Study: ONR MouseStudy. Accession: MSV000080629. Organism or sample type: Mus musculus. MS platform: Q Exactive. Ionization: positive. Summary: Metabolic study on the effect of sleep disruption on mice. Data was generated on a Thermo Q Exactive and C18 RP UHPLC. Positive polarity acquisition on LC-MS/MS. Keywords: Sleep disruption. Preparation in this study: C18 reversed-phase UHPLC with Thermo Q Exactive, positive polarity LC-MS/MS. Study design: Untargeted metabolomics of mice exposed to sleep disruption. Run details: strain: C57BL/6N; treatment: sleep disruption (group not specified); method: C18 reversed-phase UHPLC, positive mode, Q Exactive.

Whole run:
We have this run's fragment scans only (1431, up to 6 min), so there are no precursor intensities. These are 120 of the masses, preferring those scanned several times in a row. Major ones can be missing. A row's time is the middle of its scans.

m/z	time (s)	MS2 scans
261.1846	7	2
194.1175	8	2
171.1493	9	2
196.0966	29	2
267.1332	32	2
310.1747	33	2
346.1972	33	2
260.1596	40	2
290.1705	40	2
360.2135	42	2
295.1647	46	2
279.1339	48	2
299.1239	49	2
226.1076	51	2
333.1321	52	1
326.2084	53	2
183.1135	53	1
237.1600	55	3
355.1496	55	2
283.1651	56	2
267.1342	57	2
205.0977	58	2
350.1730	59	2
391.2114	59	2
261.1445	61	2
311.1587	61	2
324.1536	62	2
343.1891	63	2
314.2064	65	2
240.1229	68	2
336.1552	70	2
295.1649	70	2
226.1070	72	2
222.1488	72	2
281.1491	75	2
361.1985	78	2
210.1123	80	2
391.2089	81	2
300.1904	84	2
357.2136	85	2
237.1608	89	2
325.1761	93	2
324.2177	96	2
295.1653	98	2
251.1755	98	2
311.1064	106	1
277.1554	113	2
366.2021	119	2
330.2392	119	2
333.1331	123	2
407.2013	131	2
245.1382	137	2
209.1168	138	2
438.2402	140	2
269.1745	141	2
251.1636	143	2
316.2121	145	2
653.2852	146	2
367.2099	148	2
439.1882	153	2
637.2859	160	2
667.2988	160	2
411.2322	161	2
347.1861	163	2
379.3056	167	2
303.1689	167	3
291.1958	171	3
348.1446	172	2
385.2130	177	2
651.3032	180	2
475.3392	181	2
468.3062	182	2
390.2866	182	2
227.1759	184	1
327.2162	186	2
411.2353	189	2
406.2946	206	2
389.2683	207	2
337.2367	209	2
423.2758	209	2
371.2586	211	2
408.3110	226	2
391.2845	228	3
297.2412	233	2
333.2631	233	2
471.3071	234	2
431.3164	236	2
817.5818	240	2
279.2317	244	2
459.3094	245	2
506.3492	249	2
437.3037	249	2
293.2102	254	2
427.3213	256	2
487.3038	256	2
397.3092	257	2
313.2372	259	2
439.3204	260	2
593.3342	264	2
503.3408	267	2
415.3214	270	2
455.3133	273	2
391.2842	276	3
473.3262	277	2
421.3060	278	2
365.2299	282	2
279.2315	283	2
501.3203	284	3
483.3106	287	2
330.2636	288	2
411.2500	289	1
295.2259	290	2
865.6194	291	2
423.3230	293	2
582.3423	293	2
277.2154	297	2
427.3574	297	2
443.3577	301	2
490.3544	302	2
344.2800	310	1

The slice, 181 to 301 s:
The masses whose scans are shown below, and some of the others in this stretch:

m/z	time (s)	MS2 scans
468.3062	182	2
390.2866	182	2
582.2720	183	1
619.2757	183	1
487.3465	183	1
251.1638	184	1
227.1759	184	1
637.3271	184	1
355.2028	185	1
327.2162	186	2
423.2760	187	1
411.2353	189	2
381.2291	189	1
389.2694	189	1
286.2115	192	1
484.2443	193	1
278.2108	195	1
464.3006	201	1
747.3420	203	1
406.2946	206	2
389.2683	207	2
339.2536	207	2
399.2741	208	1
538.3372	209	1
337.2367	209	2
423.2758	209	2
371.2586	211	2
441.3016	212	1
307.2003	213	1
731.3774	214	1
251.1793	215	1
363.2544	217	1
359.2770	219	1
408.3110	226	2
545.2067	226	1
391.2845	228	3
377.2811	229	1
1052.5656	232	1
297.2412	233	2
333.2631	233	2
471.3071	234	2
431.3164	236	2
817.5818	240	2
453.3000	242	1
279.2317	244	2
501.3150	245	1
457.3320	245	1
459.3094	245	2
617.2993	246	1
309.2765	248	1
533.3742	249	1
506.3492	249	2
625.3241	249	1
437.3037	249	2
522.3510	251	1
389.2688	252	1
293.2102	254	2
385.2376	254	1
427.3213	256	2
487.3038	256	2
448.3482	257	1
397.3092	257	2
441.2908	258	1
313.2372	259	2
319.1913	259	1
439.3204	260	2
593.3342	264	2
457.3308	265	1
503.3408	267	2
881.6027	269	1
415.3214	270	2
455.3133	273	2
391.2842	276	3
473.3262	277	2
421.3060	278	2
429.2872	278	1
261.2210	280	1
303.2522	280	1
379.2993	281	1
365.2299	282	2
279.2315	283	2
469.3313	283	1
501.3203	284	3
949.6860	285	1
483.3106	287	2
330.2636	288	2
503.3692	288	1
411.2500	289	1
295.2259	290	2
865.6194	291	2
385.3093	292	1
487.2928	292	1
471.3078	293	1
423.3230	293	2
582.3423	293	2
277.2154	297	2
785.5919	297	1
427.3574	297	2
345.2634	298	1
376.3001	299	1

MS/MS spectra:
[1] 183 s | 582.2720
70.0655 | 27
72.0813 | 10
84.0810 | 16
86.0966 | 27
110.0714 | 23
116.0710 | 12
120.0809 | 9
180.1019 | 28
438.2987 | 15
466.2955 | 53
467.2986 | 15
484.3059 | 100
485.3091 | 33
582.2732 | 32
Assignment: Best ion formula, uncertain: C27H45NNaO9S+. Class: Steroids and steroid derivatives.
Annotated peaks: 70.0655 = C4H8N+ | 72.0813 = C4H10N+ | 84.0810 = C5H10N+ | 86.0966 = C5H12N+ | 116.0710 = C5H10NO2+ | 120.0809 = C8H10N+ | 180.1019 = C10H14NO2+ | 466.2955 = C24H45NNaO4S+ | 484.3059 = C27H43NNaO5+ (H2O4S lost) | 582.2732 = C27H45NNaO9S+ precursor

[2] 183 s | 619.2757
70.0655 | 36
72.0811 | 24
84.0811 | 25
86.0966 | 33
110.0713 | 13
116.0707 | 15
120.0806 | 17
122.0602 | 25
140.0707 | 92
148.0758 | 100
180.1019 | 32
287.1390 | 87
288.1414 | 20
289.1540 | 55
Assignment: Likely formula C33H38N4O8 ([M+H]+, ion C33H39N4O8+). Class: Tetrapyrroles and derivatives.
Annotated peaks: 70.0655 = C4H8N+ | 72.0811 = C4H10N+ | 84.0811 = C5H10N+ | 86.0966 = C5H12N+ | 110.0713 = C5H8N3+ | 116.0707 = C5H10NO2+ | 120.0806 = C8H10N+ | 122.0602 = C7H8NO+ | 140.0707 = C7H10NO2+ | 148.0758 = C9H10NO+ | 180.1019 = C10H14NO2+ | 287.1390 = C16H19N2O3+ | 289.1540 = C16H21N2O3+
Chance of each structure for C33H38N4O8 [M+H]+: C=CC1=C(C)C(Cc2[nH]c(C3c4[nH]c(CC5NC(=O)C(C)=C5CCO)c(C)c4C(=O)C3C(=O)O)c(CCC(=O)O)c2C)NC1=O (in silico): 0.19 | none of these: 0.81

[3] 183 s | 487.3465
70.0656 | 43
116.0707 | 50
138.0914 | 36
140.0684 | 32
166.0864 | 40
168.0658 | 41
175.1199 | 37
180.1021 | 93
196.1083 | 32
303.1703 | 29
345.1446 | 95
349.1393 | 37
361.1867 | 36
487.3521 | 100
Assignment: By mass alone: 116.0707 C5H10NO2+, 70.0656 C4H8N+.

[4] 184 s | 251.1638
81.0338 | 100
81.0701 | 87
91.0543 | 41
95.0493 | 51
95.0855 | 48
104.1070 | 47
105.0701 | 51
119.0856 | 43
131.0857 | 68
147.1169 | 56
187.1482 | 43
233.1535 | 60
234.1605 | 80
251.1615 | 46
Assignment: Precursor loses H2O to 233.1535, CH2O2 + H2O to 187.1482. By mass alone: 147.1169 C11H15+, 131.0857 C10H11+, 119.0856 C9H11+, 105.0701 C8H9+, 104.1070 C5H14NO+, 95.0855 C7H11+, 91.0543 C7H7+, 81.0701 C6H9+.

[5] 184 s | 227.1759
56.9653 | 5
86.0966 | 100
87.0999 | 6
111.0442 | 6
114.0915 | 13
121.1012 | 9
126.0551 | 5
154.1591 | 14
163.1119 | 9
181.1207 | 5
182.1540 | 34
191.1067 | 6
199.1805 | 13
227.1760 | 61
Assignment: Likely formula C12H22N2O2 ([M+H]+, ion C12H23N2O2+). Class: Carboxylic acids and derivatives.
Annotated peaks: 86.0966 = C5H12N+ | 111.0442 = C6H7O2+ | 114.0915 = C6H12NO+ | 126.0551 = C6H8NO2+ | 154.1591 = C10H20N+ (C2H3NO2 lost) | 163.1119 = C11H15O+ | 182.1540 = C11H20NO+ (CH3NO lost) | 199.1805 = C11H23N2O+ (CO lost) | 227.1760 = C12H23N2O2+ precursor
Chance of each structure for C12H22N2O2 [M+H]+: Cyclo(L-leucyl-leucyl), CC(C)CC1NC(=O)C(CC(C)C)NC1=O: 0.51 | Cyclo-(Leu-Ile), CCC(C)C1N=C(O)C(CC(C)C)N=C1O: 0.04 | none of these: 0.45

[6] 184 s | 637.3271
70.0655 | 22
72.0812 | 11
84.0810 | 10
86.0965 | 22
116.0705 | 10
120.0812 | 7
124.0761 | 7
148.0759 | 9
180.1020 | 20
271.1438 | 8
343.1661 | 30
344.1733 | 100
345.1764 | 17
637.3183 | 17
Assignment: By mass alone: 124.0761 C7H10NO+, 120.0812 C8H10N+, 116.0705 C5H10NO2+, 86.0965 C5H12N+, 84.0810 C5H10N+, 72.0812 C4H10N+, 70.0655 C4H8N+.

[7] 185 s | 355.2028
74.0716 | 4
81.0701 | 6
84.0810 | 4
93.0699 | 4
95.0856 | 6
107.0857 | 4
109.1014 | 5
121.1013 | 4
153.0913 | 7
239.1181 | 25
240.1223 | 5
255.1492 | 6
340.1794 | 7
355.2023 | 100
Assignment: By mass alone: 109.1014 C8H13+, 107.0857 C8H11+, 95.0856 C7H11+, 93.0699 C7H9+, 84.0810 C5H10N+, 81.0701 C6H9+, 74.0716 C2H8N3+. Tentative formulas, best first: C21H27N2O3+ 0.17.

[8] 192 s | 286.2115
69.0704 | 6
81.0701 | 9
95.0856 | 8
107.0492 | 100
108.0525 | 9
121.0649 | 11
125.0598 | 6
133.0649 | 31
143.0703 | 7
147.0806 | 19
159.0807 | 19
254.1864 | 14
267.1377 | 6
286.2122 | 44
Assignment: Precursor loses CH4O to 254.1864. Tentative formulas, best first: C14H28N3O3+ 0.72. The first would be C14H27N3O3 as [M+H]+. Under C14H28N3O3+: peaks explained: 254.1864 C13H24N3O2+, 147.0806 C10H11O+, 143.0703 C7H11O3+, 133.0649 C9H9O+, 125.0598 C7H9O2+, 121.0649 C8H9O+, 107.0492 C7H7O+, 95.0856 C7H11+, 81.0701 C6H9+, 69.0704 C5H9+.

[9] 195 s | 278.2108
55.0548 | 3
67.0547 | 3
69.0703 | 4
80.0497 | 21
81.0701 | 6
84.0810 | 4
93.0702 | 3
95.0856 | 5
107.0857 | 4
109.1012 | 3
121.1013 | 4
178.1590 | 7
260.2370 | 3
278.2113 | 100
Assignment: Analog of FA 18:4; mass difference +0.9952, +N -CH. Formula C17H27NO2, [M+H]+. The link is tentative.
Annotated peaks: 55.0548 = C4H7+ | 67.0547 = C5H7+ | 69.0703 = C5H9+ | 80.0497 = C5H6N+ | 81.0701 = C6H9+ | 84.0810 = C5H10N+ | 93.0702 = C7H9+ | 95.0856 = C7H11+ | 107.0857 = C8H11+ | 109.1012 = C8H13+ | 278.2113 = C17H28NO2+ precursor

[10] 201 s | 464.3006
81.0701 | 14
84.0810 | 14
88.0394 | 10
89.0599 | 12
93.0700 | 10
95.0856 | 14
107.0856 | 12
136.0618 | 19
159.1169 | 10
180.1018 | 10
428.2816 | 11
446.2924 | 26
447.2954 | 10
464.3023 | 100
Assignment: Composition C26H42NO6+; not identified further.
Annotated peaks: 81.0701 = C6H9+ | 84.0810 = C5H10N+ | 88.0394 = C3H6NO2+ | 93.0700 = C7H9+ | 95.0856 = C7H11+ | 107.0856 = C8H11+ | 159.1169 = C12H15+ | 180.1018 = C10H14NO2+ | 428.2816 = C26H38NO4+ (2 H2O lost) | 446.2924 = C26H40NO5+ (H2O lost) | 464.3023 = C26H42NO6+ precursor

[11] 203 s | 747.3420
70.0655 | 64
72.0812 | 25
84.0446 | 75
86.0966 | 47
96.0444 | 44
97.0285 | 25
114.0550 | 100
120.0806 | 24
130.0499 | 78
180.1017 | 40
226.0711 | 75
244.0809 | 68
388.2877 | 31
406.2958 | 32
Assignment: By mass alone: 130.0499 C5H8NO3+, 120.0806 C8H10N+, 114.0550 C5H8NO2+, 86.0966 C5H12N+, 84.0446 C4H6NO+, 72.0812 C4H10N+, 70.0655 C4H8N+.

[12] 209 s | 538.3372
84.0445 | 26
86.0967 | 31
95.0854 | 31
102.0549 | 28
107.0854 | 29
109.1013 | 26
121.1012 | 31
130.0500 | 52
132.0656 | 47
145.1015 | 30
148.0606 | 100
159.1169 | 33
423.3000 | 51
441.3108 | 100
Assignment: Likely formula C29H47NO8 ([M+H]+, ion C29H48NO8+). Class: Steroids and steroid derivatives.
Annotated peaks: 84.0445 = C4H6NO+ | 86.0967 = C5H12N+ | 95.0854 = C7H11+ | 102.0549 = C4H8NO2+ | 107.0854 = C8H11+ | 109.1013 = C8H13+ | 130.0500 = C5H8NO3+ | 132.0656 = C5H10NO3+ | 145.1015 = C11H13+ | 148.0606 = C5H10NO4+ | 159.1169 = C12H15+ | 423.3000 = C24H41NO5+• | 441.3108 = C24H43NO6+•

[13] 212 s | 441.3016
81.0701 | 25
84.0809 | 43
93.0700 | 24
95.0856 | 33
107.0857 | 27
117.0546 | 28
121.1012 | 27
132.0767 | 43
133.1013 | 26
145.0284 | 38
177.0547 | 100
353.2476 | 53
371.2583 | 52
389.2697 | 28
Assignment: By mass alone: 117.0546 C5H9O3+, 107.0857 C8H11+, 95.0856 C7H11+, 93.0700 C7H9+, 84.0809 C5H10N+, 81.0701 C6H9+.

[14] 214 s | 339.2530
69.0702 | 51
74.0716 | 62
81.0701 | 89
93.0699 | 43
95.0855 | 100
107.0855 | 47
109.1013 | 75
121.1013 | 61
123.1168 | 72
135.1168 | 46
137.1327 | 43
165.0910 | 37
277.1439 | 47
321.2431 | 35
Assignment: Likely formula C20H34O4 ([M+H]+, ion C20H35O4+).
Annotated peaks: 69.0702 = C5H9+ | 81.0701 = C6H9+ | 93.0699 = C7H9+ | 95.0855 = C7H11+ | 107.0855 = C8H11+ | 109.1013 = C8H13+ | 123.1168 = C9H15+ | 135.1168 = C10H15+ | 137.1327 = C10H17+ | 165.0910 = C10H13O2+ | 321.2431 = C20H33O3+ (H2O lost)

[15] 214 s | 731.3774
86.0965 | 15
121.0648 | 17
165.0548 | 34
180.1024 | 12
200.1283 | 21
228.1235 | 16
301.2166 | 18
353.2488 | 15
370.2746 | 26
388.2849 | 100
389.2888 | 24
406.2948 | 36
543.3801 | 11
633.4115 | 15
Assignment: By mass alone: 86.0965 C5H12N+.

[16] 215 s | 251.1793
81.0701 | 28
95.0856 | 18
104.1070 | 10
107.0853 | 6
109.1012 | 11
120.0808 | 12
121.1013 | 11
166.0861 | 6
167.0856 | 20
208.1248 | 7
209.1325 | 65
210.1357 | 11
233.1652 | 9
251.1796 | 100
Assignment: Precursor loses C3H6 to 209.1325. By mass alone: 107.0853 C8H11+, 104.1070 C5H14NO+, 95.0856 C7H11+, 81.0701 C6H9+.

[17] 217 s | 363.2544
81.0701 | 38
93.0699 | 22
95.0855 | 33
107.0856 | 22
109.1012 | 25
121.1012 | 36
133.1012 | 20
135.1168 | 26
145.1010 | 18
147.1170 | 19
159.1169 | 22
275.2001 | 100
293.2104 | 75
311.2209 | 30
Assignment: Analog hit: FA 18:2;O3 | [M+H-2H2O]+ | delta +70.0419 | +C4H6O. Ion formula C22H35O4+. Treat the relationship as a lead only.
Annotated peaks: 81.0701 = C6H9+ | 93.0699 = C7H9+ | 95.0855 = C7H11+ | 107.0856 = C8H11+ | 109.1012 = C8H13+ | 135.1168 = C10H15+ | 145.1010 = C11H13+ | 147.1170 = C11H15+ | 159.1169 = C12H15+ | 275.2001 = C18H27O2+ (C4H8O2 lost) | 293.2104 = C18H29O3+ (C4H6O lost)

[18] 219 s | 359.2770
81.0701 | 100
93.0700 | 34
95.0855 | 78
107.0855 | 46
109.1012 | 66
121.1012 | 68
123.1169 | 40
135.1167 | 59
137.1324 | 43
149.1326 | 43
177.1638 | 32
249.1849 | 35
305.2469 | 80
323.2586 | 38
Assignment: Likely formula C20H38O5 ([M+H]+, ion C20H39O5+).
Annotated peaks: 81.0701 = C6H9+ | 93.0700 = C7H9+ | 95.0855 = C7H11+ | 107.0855 = C8H11+ | 109.1012 = C8H13+ | 123.1169 = C9H15+ | 135.1167 = C10H15+ | 137.1324 = C10H17+ | 149.1326 = C11H17+ | 177.1638 = C13H21+ | 305.2469 = C20H33O2+ (3 H2O lost) | 323.2586 = C20H35O3+ (2 H2O lost)

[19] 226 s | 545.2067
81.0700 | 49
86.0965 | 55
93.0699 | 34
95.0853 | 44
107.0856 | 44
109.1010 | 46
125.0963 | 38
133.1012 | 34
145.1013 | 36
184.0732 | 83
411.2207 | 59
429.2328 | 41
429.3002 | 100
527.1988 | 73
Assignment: Precursor loses H2O to 527.1988. By mass alone: 145.1013 C11H13+, 109.1010 C8H13+, 107.0856 C8H11+, 95.0853 C7H11+, 93.0699 C7H9+, 86.0965 C5H12N+, 81.0700 C6H9+.

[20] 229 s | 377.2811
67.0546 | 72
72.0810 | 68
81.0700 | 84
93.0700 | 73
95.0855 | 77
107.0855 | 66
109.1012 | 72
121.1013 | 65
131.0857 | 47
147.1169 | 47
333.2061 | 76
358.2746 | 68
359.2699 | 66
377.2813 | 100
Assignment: Best ion formula, uncertain: C22H37N2O3+.
Annotated peaks: 67.0546 = C5H7+ | 72.0810 = C4H10N+ | 81.0700 = C6H9+ | 93.0700 = C7H9+ | 95.0855 = C7H11+ | 107.0855 = C8H11+ | 109.1012 = C8H13+ | 131.0857 = C10H11+ | 147.1169 = C11H15+ | 359.2699 = C22H35N2O2+ (H2O lost) | 377.2813 = C22H37N2O3+ precursor

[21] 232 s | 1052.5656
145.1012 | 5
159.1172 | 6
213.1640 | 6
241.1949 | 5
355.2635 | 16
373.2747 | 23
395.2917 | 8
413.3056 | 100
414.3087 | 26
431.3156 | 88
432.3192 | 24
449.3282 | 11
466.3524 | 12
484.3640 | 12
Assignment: Likely formula C50H82O22 ([M+NH4]+, ion C50H86NO22+).
Annotated peaks: 145.1012 = C11H13+ | 159.1172 = C12H15+ | 213.1640 = C16H21+ | 241.1949 = C18H25+ | 355.2635 = C24H35O2+ | 373.2747 = C24H37O3+ | 413.3056 = C27H41O3+ | 431.3156 = C27H43O4+ | 449.3282 = C27H45O5+ | 466.3524 = C27H48NO5+ | 484.3640 = C27H50NO6+
Chance of each structure for C50H82O22 [M+NH4]+: CC(CCC1(O)OC2CC3C4CC=C5CC(OC6OC(CO)C(OC7OCC(O)(CO)C7O)C(O)C6OC6OC(C)C(O)C(O)C6O)CCC5(C)C4CCC3(C)C2C1C)COC1OC(CO)C(O)C(O)C1O: 0.14 | none of these: 0.86

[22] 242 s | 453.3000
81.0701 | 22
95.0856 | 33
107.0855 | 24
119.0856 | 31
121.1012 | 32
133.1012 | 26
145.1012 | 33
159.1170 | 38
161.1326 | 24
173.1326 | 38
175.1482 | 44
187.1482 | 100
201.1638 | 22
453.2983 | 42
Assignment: Best ion formula, uncertain: C27H42NaO4+. This ion alone may not settle the call.
Annotated peaks: 81.0701 = C6H9+ | 95.0856 = C7H11+ | 107.0855 = C8H11+ | 119.0856 = C9H11+ | 145.1012 = C11H13+ | 159.1170 = C12H15+ | 161.1326 = C12H17+ | 173.1326 = C13H17+ | 175.1482 = C13H19+ | 187.1482 = C14H19+ | 201.1638 = C15H21+ | 453.2983 = C27H42NaO4+ precursor

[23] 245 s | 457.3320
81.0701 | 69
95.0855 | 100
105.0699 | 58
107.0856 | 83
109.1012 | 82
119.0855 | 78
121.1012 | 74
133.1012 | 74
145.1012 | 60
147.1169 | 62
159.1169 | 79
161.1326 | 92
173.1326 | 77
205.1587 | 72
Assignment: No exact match. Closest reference: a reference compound, CC(C(O)C=CC(C)(C)O)C1CCC2(C)C3C(=O)C=C4C(CCC(O)C4(C)C)C3(C)CCC12C ([M+H]+ 473.3625), shifted by -16.0313 (-CH4). Likely C29H44O4, observed as [M+H]+. The link is tentative.
Annotated peaks: 81.0701 = C6H9+ | 95.0855 = C7H11+ | 105.0699 = C8H9+ | 107.0856 = C8H11+ | 109.1012 = C8H13+ | 119.0855 = C9H11+ | 145.1012 = C11H13+ | 147.1169 = C11H15+ | 159.1169 = C12H15+ | 161.1326 = C12H17+ | 173.1326 = C13H17+ | 205.1587 = C14H21O+

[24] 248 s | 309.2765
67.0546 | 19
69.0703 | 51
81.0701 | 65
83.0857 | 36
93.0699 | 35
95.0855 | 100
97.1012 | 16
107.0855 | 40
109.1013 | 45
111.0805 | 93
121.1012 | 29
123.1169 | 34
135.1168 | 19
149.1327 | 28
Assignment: Composition C20H37O2+; not identified further. Class: Fatty Acyls.
Annotated peaks: 67.0546 = C5H7+ | 69.0703 = C5H9+ | 81.0701 = C6H9+ | 83.0857 = C6H11+ | 93.0699 = C7H9+ | 95.0855 = C7H11+ | 97.1012 = C7H13+ | 107.0855 = C8H11+ | 109.1013 = C8H13+ | 111.0805 = C7H11O+ | 123.1169 = C9H15+ | 135.1168 = C10H15+ | 149.1327 = C11H17+

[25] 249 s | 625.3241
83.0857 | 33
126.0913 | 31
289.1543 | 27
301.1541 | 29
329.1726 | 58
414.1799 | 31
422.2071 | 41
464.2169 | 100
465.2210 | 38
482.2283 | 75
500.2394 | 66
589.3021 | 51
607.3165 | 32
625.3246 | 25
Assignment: Likely formula C33H44N4O8 ([M+H]+, ion C33H45N4O8+). Class: Tetrapyrroles and derivatives.
Annotated peaks: 83.0857 = C6H11+ | 126.0913 = C7H12NO+ | 289.1543 = C16H21N2O3+ | 301.1541 = C17H21N2O3+ | 329.1726 = C15H25N2O6+ | 422.2071 = C24H28N3O4+ | 464.2169 = C26H30N3O5+ | 482.2283 = C26H32N3O6+ | 500.2394 = C26H34N3O7+ | 589.3021 = C33H41N4O6+ (2 H2O lost) | 607.3165 = C33H43N4O7+ (H2O lost) | 625.3246 = C33H45N4O8+ precursor

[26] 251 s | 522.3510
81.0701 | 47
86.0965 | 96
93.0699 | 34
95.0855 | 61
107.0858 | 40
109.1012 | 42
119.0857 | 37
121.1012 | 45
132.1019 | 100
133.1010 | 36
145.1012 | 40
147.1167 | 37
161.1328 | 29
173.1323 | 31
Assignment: By mass alone: 173.1323 C13H17+, 161.1328 C12H17+, 147.1167 C11H15+, 145.1012 C11H13+, 119.0857 C9H11+, 109.1012 C8H13+, 107.0858 C8H11+, 95.0855 C7H11+, 93.0699 C7H9+, 86.0965 C5H12N+, 81.0701 C6H9+.

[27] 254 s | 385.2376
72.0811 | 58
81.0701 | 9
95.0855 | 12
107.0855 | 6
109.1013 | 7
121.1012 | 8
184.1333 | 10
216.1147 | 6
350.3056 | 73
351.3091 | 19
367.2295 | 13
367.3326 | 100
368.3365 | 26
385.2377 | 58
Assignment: By mass alone: 109.1013 C8H13+, 107.0855 C8H11+, 95.0855 C7H11+, 81.0701 C6H9+, 72.0811 C4H10N+.

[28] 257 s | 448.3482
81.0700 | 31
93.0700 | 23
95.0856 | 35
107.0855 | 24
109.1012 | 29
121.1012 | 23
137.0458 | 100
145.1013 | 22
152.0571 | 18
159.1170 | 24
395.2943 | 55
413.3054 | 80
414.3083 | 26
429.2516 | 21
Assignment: By mass alone: 159.1170 C12H15+, 145.1013 C11H13+, 109.1012 C8H13+, 107.0855 C8H11+, 95.0856 C7H11+, 93.0700 C7H9+, 81.0700 C6H9+.

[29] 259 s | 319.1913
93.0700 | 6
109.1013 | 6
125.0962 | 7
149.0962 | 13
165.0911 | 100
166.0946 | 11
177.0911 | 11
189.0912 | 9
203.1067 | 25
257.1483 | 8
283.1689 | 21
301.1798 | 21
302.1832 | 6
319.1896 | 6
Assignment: Likely formula C19H26O4 ([M+H]+, ion C19H27O4+).
Annotated peaks: 93.0700 = C7H9+ | 109.1013 = C8H13+ | 125.0962 = C8H13O+ | 149.0962 = C10H13O+ | 165.0911 = C10H13O2+ | 177.0911 = C11H13O2+ | 189.0912 = C12H13O2+ | 203.1067 = C13H15O2+ | 283.1689 = C19H23O2+ (2 H2O lost) | 301.1798 = C19H25O3+ (H2O lost) | 319.1896 = C19H27O4+ precursor
Chance of each structure for C19H26O4 [M+H]+: Cc1c(C)c2c(c(C)c1O)C=CC(C)(CCCC(C)C(=O)O)O2 (in silico): 0.12 | none of these: 0.88

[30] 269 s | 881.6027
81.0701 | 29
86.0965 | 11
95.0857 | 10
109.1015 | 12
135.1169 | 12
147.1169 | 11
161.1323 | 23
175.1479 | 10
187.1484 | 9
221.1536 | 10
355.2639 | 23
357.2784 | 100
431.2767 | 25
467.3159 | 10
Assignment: Best ion formula, uncertain: C46H86N2NaO12+. This ion alone may not settle the call.
Annotated peaks: 81.0701 = C6H9+ | 86.0965 = C5H12N+ | 95.0857 = C7H11+ | 109.1015 = C8H13+ | 135.1169 = C10H15+ | 147.1169 = C11H15+ | 161.1323 = C12H17+ | 175.1479 = C13H19+ | 187.1484 = C14H19+ | 221.1536 = C14H21O2+ | 355.2639 = C24H35O2+

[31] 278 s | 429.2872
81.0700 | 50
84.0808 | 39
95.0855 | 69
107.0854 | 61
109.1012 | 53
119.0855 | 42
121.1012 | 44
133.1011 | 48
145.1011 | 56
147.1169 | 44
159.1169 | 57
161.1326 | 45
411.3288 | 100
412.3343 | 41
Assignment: By mass alone: 161.1326 C12H17+, 159.1169 C12H15+, 147.1169 C11H15+, 145.1011 C11H13+, 119.0855 C9H11+, 109.1012 C8H13+, 107.0854 C8H11+, 95.0855 C7H11+, 84.0808 C5H10N+, 81.0700 C6H9+.

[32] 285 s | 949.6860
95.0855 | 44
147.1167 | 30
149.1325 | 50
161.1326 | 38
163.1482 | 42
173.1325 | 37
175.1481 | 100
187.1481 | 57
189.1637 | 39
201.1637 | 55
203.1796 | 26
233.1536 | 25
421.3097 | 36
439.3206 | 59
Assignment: By mass alone: 173.1325 C13H17+, 163.1482 C12H19+, 161.1326 C12H17+, 149.1325 C11H17+, 147.1167 C11H15+, 95.0855 C7H11+.

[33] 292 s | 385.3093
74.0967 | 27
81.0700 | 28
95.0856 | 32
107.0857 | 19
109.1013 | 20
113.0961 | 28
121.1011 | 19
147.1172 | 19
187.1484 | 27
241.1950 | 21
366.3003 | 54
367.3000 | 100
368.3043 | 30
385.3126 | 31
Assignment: Precursor loses H2O to 367.3000. By mass alone: 147.1172 C11H15+, 109.1013 C8H13+, 107.0857 C8H11+, 95.0856 C7H11+, 81.0700 C6H9+, 74.0967 C4H12N+.

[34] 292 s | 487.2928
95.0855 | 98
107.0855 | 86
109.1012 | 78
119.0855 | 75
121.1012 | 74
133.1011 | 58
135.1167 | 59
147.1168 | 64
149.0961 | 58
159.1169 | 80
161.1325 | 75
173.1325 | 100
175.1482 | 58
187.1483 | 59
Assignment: By mass alone: 173.1325 C13H17+, 161.1325 C12H17+, 159.1169 C12H15+, 147.1168 C11H15+, 135.1167 C10H15+, 119.0855 C9H11+, 109.1012 C8H13+, 107.0855 C8H11+, 95.0855 C7H11+. Tentative formulas, best first: C24H44N2O6P+ 0.11.

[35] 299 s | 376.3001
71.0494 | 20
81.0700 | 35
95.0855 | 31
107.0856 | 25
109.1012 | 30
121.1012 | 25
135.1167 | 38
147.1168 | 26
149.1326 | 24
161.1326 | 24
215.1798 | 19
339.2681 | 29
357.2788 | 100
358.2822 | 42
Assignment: By mass alone: 161.1326 C12H17+, 149.1326 C11H17+, 147.1168 C11H15+, 135.1167 C10H15+, 109.1012 C8H13+, 107.0856 C8H11+, 95.0855 C7H11+, 81.0700 C6H9+.

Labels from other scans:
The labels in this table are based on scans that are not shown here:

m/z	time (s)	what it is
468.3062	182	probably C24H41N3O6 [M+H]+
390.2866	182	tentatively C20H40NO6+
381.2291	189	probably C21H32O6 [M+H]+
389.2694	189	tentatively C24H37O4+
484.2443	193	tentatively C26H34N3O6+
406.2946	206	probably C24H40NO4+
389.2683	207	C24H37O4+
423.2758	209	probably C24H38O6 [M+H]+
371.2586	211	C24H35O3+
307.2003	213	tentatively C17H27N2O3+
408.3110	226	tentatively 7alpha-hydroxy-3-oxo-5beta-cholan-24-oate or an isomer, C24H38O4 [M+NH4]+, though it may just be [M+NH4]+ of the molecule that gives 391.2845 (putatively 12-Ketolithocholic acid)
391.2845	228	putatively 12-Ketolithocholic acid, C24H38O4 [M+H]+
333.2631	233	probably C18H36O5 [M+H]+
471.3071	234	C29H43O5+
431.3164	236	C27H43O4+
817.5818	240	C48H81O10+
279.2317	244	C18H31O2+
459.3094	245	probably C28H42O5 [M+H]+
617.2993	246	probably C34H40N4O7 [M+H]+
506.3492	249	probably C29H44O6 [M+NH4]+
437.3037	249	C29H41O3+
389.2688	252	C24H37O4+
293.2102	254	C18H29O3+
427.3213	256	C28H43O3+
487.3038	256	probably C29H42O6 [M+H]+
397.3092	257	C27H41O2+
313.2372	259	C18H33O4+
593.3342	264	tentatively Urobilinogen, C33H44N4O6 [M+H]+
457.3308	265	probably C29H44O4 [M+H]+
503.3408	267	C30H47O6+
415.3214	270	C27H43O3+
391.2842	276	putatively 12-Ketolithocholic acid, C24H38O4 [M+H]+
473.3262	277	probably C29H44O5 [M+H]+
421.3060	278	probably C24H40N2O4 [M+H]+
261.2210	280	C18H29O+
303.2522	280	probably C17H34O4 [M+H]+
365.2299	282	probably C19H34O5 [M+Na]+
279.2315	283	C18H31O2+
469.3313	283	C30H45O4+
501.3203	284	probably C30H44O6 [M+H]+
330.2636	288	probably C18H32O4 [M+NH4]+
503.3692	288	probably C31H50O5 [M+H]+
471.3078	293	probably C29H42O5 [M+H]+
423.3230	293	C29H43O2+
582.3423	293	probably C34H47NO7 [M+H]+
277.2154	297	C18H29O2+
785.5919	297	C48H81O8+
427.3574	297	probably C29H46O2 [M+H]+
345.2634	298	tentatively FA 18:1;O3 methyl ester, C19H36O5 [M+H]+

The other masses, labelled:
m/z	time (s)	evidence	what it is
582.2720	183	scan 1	tentatively C27H45NNaO9S+
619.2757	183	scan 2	probably C33H38N4O8 [M+H]+
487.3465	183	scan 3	unknown
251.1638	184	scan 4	unknown
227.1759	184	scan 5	probably C12H22N2O2 [M+H]+
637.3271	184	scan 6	unknown
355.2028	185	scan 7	unknown
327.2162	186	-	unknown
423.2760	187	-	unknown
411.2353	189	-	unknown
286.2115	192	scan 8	unknown
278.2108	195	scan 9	probably C17H27NO2 [M+H]+
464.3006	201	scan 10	C26H42NO6+
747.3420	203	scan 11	unknown
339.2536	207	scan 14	probably C20H34O4 [M+H]+
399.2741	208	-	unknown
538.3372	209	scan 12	probably C29H47NO8 [M+H]+
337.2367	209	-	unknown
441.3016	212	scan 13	unknown
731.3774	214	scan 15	unknown
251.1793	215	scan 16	unknown
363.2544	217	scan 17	C22H35O4+
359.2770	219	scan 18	probably C20H38O5 [M+H]+
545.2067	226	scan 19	unknown
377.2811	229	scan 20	tentatively C22H37N2O3+
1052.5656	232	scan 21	probably C50H82O22 [M+NH4]+
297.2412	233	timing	probably [M+H-2H2O]+ of the molecule that gives 333.2631 (C18H36O5)
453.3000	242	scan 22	tentatively C27H42NaO4+
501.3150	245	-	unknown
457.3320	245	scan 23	probably C29H44O4 [M+H]+
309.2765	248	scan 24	C20H37O2+
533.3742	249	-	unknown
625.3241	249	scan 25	probably C33H44N4O8 [M+H]+
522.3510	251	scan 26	unknown
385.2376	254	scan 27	unknown
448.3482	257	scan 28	unknown
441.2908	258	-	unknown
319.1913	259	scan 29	probably C19H26O4 [M+H]+
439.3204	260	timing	probably [M+H-H2O]+ of the molecule that gives 457.3308 (C29H44O4)
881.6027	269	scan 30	tentatively C46H86N2NaO12+
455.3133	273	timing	probably [M+H-H2O]+ of the molecule that gives 473.3262 (C29H44O5)
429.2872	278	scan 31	unknown
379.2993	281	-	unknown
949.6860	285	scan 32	unknown
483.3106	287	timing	probably [M+H-H2O]+ of the molecule that gives 501.3203 (C30H44O6)
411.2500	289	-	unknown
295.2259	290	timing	probably [M+H-H2O]+ of the molecule that gives 330.2636 (C18H32O4)
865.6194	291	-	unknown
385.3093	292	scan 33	unknown
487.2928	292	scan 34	unknown
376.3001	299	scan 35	unknown

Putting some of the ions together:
- At 233 s, 2 masses probably come from one molecule, C18H36O5: 333.2631 [M+H]+ and 297.2412 [M+H-2H2O]+.
- At 265 s, 2 masses probably come from one molecule, C29H44O4: 457.3308 [M+H]+ and 439.3204 [M+H-H2O]+.
- At 277 s, 2 masses probably come from one molecule, C29H44O5: 473.3262 [M+H]+ and 455.3133 [M+H-H2O]+.
- At 284 s, 2 masses probably come from one molecule, C30H44O6: 501.3203 [M+H]+ and 483.3106 [M+H-H2O]+.
- At 288 s, 2 masses probably come from one molecule, C18H32O4: 330.2636 [M+NH4]+ and 295.2259 [M+H-H2O]+.